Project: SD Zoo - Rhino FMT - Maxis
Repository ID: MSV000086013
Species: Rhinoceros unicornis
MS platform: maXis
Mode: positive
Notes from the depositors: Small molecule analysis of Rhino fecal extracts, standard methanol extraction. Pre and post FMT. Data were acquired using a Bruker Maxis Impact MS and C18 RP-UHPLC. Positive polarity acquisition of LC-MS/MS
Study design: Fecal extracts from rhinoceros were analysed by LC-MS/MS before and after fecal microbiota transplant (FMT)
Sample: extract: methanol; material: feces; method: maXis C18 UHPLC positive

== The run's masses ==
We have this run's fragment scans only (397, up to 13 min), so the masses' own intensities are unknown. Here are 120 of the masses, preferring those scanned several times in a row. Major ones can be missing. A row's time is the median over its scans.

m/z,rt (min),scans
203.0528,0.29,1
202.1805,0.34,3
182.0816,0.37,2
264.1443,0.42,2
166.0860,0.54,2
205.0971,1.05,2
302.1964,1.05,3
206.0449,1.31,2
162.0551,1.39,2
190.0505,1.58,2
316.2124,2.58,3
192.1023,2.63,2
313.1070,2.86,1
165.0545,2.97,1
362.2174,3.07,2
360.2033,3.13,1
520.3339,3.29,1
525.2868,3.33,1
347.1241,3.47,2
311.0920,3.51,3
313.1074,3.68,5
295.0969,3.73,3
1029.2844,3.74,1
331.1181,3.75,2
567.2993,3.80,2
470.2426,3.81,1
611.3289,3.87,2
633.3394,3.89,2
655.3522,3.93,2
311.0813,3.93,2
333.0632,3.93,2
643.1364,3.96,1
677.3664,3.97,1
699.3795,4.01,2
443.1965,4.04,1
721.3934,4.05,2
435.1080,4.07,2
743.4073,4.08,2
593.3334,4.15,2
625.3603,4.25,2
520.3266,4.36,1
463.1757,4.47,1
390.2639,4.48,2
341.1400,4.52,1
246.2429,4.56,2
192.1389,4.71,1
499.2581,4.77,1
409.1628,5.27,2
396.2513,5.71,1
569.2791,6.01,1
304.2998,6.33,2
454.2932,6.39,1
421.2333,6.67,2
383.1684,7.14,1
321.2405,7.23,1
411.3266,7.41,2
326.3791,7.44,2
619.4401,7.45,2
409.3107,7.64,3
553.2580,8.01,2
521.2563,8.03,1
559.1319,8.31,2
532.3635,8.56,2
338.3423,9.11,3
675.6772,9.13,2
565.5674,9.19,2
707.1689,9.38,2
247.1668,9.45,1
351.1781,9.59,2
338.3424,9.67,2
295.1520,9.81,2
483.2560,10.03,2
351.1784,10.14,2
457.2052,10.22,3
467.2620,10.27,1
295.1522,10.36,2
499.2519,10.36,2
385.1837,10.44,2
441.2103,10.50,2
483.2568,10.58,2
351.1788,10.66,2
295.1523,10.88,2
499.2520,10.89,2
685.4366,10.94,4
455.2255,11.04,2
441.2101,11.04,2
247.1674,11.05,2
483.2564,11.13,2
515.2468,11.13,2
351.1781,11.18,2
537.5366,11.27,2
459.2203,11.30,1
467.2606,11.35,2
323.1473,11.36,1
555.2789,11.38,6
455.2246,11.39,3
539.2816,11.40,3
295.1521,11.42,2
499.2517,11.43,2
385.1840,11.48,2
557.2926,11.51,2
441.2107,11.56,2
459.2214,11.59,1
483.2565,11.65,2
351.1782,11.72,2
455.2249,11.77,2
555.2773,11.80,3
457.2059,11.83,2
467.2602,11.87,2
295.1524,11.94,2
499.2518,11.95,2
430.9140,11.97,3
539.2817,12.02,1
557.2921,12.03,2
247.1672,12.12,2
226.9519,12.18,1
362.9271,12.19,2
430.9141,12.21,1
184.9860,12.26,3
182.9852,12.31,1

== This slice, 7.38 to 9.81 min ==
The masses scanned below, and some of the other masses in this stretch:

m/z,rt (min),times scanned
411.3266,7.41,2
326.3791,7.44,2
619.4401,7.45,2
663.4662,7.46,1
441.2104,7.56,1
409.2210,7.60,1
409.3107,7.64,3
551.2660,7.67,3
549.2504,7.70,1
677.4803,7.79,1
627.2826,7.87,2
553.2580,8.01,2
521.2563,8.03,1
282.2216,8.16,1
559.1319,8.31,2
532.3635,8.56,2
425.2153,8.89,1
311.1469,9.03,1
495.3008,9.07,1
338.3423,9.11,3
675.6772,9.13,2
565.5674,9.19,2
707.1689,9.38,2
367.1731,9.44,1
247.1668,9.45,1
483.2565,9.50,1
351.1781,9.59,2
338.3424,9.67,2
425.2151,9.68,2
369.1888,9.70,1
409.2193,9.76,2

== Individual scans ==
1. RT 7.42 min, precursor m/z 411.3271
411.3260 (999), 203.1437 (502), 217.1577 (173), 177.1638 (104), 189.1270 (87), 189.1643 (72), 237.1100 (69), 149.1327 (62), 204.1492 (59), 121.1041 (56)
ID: C28H43O2+; most likely C28H42O2 as [M+H]+. No structure assigned. Confidence 0.88.
Annotated peaks: 149.1327 C11H17+; 177.1638 C13H21+; 189.1270 C13H17O+; 189.1643 C14H21+; 203.1437 C14H19O+; 411.3260 precursor

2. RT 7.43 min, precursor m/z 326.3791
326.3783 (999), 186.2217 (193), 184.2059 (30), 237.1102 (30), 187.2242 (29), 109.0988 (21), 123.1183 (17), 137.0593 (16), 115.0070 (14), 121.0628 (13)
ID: [M]+ of C22H48N; a weak lead is Didecyl-dimethylammonium, CCCCCCCCCC[N+](C)(C)CCCCCCCCCC or something close to it. Confidence 0.58. Likely class: Organonitrogen compounds. A better scan would help confirm this.
Annotated peaks: 184.2059 C12H26N+; 186.2217 C12H28N+; 326.3783 precursor

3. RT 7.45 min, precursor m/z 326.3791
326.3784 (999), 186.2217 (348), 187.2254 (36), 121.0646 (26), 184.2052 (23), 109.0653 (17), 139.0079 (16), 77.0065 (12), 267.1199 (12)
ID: [M]+ of C22H48N; a weak lead is Didecyl-dimethylammonium, CCCCCCCCCC[N+](C)(C)CCCCCCCCCC or something close to it. Confidence 0.53. Likely class: Organonitrogen compounds. A better scan would help confirm this.
Annotated peaks: 186.2217 C12H28N+; 326.3784 precursor

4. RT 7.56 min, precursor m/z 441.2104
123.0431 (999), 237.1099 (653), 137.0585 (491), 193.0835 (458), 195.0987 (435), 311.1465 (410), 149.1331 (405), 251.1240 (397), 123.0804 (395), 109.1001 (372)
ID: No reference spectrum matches. Formula: undetermined. Small ions: 149.1331 C11H17+.

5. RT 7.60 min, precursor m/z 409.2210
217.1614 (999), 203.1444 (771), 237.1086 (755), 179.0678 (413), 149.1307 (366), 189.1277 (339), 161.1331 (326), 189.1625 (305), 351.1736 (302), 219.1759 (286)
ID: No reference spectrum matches. Formula: undetermined. Small ions: 161.1331 C12H17+.

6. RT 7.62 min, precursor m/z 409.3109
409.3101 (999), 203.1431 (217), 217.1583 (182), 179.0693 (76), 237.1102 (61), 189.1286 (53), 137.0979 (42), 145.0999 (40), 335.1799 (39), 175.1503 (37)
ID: Best ion formula, uncertain: C28H41O2+. Confidence 0.80.
Annotated peaks: 189.1286 C13H17O+; 203.1431 C14H19O+; 217.1583 C15H21O+; 409.3101 precursor
Possible structures for C28H40O2 [M+H]+ (probability): CC1CC(=O)CC2(C)C1CCC1(C)C2CC=C2C3=C(CCC(C)(C)C3=O)CCC21C (39%); ganodesterone, CC(C)C(C)C=CC(C)C1CCC2C3=CC(=O)C4=CC(=O)CCC4(C)C3CCC21C (11%); CC1(C)CC(=O)C2=C(C1)C1=CCC3C(C)(CCC4C(C)(C)C(=O)CCC43C)C1CC2 (6%); other (44%)

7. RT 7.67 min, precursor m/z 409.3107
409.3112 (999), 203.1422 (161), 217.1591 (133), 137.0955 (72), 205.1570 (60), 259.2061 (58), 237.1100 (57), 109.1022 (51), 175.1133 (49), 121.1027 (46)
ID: C28H41O2+; most likely C28H40O2 as [M+H]+. No structure assigned. Confidence 0.91.
Annotated peaks: 109.1022 C8H13+; 121.1027 C9H13+; 137.0955 C9H13O+; 175.1133 C12H15O+; 217.1591 C15H21O+; 259.2061 C18H27O+; 409.3112 precursor
Possible structures for C28H40O2 [M+H]+ (probability): CC1CC(=O)CC2(C)C1CCC1(C)C2CC=C2C3=C(CCC(C)(C)C3=O)CCC21C (24%); CC1(C)CC(=O)C2=C(C1)C1=CCC3C(C)(CCC4C(C)(C)C(=O)CCC43C)C1CC2 (13%); other (63%)

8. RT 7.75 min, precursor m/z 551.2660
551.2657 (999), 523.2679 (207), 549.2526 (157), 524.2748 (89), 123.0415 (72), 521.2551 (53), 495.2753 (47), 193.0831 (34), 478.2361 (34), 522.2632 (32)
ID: Best ion formula, uncertain: C33H35N4O4+.

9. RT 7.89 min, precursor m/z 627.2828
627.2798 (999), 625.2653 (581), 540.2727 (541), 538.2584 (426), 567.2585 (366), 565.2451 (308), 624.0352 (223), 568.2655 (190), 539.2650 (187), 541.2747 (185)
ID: Best ion formula, uncertain: C35H39N4O7+. A better scan would help confirm this. Confidence 0.71.
Annotated peaks: 539.2650 C32H35N4O4+; 565.2451 C33H33N4O5+; 567.2585 C33H35N4O5+; 627.2798 precursor
Possible structures for C35H38N4O7 [M+H]+ (probability): CCC1c2cc3[nH]c4c(c3C)C(=O)C(O)(C(=O)OC)c4c3nc(cc4[nH]c(cc(n2)C1C)c(C(C)=O)c4C)C(C)C3CCC(=O)O (25%); other (75%)

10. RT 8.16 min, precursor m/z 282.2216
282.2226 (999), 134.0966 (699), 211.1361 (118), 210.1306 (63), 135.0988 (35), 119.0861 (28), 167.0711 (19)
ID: Tentatively N-phenyl-4-(2,4,4-trimethylpentan-2-yl)aniline, CC(C)(C)CC(C)(C)c1ccc(Nc2ccccc2)cc1 (C20H27N, [M+H]+). Confidence 0.58. Likely class: Benzene and substituted derivatives.
Annotated peaks: 119.0861 C9H11+; 134.0966 C9H12N+; 211.1361 C15H17N+•; 282.2226 precursor
Possible structures for C20H27N [M+H]+ (probability): N-phenyl-4-(2,4,4-trimethylpentan-2-yl)aniline, CC(C)(C)CC(C)(C)c1ccc(Nc2ccccc2)cc1 (58%); DBDPA, CC(C)(C)c1ccc(Nc2ccc(C(C)(C)C)cc2)cc1 (10%); 4-(2-methylheptan-2-yl)-N-phenylaniline, CCCCCC(C)(C)c1ccc(Nc2ccccc2)cc1 (6%); other (26%)

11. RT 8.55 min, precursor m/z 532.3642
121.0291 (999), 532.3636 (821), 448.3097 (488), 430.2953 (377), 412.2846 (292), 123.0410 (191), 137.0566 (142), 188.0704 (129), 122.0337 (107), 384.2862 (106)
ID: Best ion formula, uncertain: C31H50NO6+. Confidence 0.82.
Annotated peaks: 121.0291 C7H5O2+; 188.0704 C11H10NO2+; 412.2846 C26H38NO3+; 430.2953 C26H40NO4+; 448.3097 C26H42NO5+; 532.3636 precursor

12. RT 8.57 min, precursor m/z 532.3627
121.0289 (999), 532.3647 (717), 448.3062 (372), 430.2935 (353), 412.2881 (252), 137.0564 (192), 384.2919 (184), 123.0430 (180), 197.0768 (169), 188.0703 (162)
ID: Best ion formula, uncertain: C31H50NO6+. Confidence 0.82.
Annotated peaks: 121.0289 C7H5O2+; 188.0703 C11H10NO2+; 384.2919 C25H38NO2+; 412.2881 C26H38NO3+; 448.3062 C26H42NO5+; 532.3647 precursor

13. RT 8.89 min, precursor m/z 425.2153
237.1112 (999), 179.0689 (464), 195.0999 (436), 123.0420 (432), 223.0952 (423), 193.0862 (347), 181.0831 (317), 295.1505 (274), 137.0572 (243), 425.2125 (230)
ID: C20H34NaO8+; most likely C20H34O8 as [M+Na]+. No structure assigned. Confidence 0.89.
Annotated peaks: 179.0689 C8H12NaO3+; 181.0831 C8H14NaO3+; 193.0862 C11H13O3+; 195.0999 C9H16NaO3+; 223.0952 C10H16NaO4+

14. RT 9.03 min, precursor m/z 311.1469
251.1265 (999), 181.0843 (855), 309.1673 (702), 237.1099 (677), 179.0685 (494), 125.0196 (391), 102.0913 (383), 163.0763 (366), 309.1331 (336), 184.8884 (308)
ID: Best ion formula, uncertain: C14H24NaO6+.

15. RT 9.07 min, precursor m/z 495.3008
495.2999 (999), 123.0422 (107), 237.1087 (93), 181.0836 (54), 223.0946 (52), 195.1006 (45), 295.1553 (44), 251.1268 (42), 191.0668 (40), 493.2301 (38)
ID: Ion formula C29H45NaO3P+; adduct and structure open. This ion alone may not settle the call.

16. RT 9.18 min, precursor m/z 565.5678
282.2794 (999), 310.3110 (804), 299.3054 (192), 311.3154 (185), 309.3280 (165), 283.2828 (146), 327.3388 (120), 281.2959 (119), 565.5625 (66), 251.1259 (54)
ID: [M+H]+ of C36H72N2O2; probably N-[2-(hexadecanoylamino)ethyl]octadecanamide, CCCCCCCCCCCCCCCCCC(=O)NCCNC(=O)CCCCCCCCCCCCCCC or a near isomer. Confidence 0.72.
Annotated peaks: 281.2959 C18H37N2+; 282.2794 C18H36NO+; 299.3054 C18H39N2O+; 309.3280 C20H41N2+; 310.3110 C20H40NO+; 327.3388 C20H43N2O+; 565.5625 precursor

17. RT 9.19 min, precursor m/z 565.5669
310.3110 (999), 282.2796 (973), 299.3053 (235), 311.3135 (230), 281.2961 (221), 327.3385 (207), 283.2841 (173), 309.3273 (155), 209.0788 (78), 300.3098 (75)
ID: [M+H]+ of C36H72N2O2; probably N-[2-(hexadecanoylamino)ethyl]octadecanamide, CCCCCCCCCCCCCCCCCC(=O)NCCNC(=O)CCCCCCCCCCCCCCC or a near isomer. Confidence 0.75. Likely class: Fatty Acyls.
Annotated peaks: 281.2961 C18H37N2+; 282.2796 C18H36NO+; 299.3053 C18H39N2O+; 309.3273 C20H41N2+; 310.3110 C20H40NO+; 327.3385 C20H43N2O+

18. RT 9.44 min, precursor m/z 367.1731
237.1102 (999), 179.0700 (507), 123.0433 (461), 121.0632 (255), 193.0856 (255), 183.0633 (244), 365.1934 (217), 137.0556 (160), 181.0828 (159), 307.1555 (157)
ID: C17H28NaO7+; most likely C17H28O7 as [M+Na]+. No structure assigned. A better scan would help confirm this. Confidence 0.76.
Annotated peaks: 121.0632 C6H10NaO+; 179.0700 C10H11O3+; 183.0633 C7H12NaO4+; 193.0856 C11H13O3+; 307.1555 C17H23O5+

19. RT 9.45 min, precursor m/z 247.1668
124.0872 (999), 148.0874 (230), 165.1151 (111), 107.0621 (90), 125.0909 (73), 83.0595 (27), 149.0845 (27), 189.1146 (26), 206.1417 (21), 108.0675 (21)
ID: Best ion formula, uncertain: C12H19N6+. Confidence 0.74.
Annotated peaks: 124.0872 C6H10N3+; 148.0874 C8H10N3+; 165.1151 C8H13N4+

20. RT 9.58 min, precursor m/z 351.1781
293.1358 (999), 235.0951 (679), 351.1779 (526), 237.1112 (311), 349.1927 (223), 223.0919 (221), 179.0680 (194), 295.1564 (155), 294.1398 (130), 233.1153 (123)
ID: C17H28NaO6+; most likely C17H28O6 as [M+Na]+. No structure assigned. Confidence 0.82.
Annotated peaks: 179.0680 C8H12NaO3+; 233.1153 C12H18NaO3+; 235.0951 C11H16NaO4+; 293.1358 C14H22NaO5+; 295.1564 C16H23O5+; 351.1779 precursor

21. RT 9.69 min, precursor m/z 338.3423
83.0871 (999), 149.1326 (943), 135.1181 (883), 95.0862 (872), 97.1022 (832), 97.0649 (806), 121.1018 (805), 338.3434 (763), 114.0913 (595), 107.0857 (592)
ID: Ion formula C22H44NO+; adduct and structure open. Confidence 1.00. Likely class: Fatty Acyls.
Annotated peaks: 95.0862 C7H11+; 97.0649 C6H9O+; 97.1022 C7H13+; 107.0857 C8H11+; 114.0913 C6H12NO+; 121.1018 C9H13+; 135.1181 C10H15+; 149.1326 C11H17+; 338.3434 precursor

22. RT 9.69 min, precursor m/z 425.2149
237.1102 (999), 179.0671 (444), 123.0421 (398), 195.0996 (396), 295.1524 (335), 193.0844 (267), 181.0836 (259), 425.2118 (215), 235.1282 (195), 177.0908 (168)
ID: C20H34NaO8+; most likely C20H34O8 as [M+Na]+. No structure assigned. Confidence 0.89.
Annotated peaks: 177.0908 C11H13O2+; 181.0836 C8H14NaO3+; 193.0844 C9H14NaO3+; 195.0996 C9H16NaO3+; 295.1524 C14H24NaO5+; 425.2118 precursor

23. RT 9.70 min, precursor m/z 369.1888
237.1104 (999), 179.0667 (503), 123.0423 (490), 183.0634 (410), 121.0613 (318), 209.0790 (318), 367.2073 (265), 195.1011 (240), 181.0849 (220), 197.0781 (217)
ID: Best ion formula, uncertain: C17H30NaO7+. This ion alone may not settle the call. Confidence 0.72.
Annotated peaks: 181.0849 C8H14NaO3+; 183.0634 C7H12NaO4+; 197.0781 C8H14NaO4+; 209.0790 C9H14NaO4+

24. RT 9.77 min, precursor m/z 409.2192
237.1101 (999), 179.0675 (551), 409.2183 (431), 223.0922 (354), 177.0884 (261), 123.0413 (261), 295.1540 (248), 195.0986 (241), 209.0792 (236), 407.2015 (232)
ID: Best ion formula, uncertain: C20H34NaO7+. A better scan would help confirm this. Confidence 0.75.
Annotated peaks: 177.0884 C9H14NaO2+; 179.0675 C8H12NaO3+; 195.0986 C9H16NaO3+; 209.0792 C9H14NaO4+; 409.2183 precursor

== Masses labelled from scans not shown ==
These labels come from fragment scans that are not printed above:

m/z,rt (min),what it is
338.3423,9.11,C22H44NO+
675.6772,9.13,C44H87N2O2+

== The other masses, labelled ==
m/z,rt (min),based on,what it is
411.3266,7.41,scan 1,probably C28H42O2 [M+H]+
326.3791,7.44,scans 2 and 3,"tentatively Didecyl-dimethylammonium or an isomer, C22H48N [M]+, usually a lab contaminant"
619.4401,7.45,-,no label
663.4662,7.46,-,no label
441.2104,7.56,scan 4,no label
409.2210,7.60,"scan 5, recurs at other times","no label (perhaps background, or a peak's tail)"
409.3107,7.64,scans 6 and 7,probably C28H40O2 [M+H]+
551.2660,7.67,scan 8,tentatively C33H35N4O4+
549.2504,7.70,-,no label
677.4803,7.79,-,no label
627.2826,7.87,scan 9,tentatively C35H39N4O7+
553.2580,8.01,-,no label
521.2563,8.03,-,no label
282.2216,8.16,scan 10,"tentatively N-phenyl-4-(2,4,4-trimethylpentan-2-yl)aniline, C20H27N [M+H]+, usually a lab contaminant"
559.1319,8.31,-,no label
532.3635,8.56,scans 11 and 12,tentatively C31H50NO6+
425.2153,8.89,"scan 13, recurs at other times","probably C20H34O8 [M+Na]+ (perhaps background, or a peak's tail)"
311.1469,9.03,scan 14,tentatively C14H24NaO6+
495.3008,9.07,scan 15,probably C29H45NaO3P+
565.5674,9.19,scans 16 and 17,"likely N-[2-(hexadecanoylamino)ethyl]octadecanamide or an isomer, C36H72N2O2 [M+H]+, usually a lab contaminant"
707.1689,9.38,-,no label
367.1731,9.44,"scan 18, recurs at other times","probably C17H28O7 [M+Na]+ (perhaps background, or a peak's tail)"
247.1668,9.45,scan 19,tentatively C12H19N6+
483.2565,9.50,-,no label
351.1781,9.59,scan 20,probably C17H28O6 [M+Na]+
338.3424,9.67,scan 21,C22H44NO+
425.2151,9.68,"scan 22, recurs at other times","probably C20H34O8 [M+Na]+ (perhaps background, or a peak's tail)"
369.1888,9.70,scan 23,tentatively C17H30NaO7+
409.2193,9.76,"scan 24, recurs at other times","tentatively C20H34NaO7+ (perhaps background, or a peak's tail)"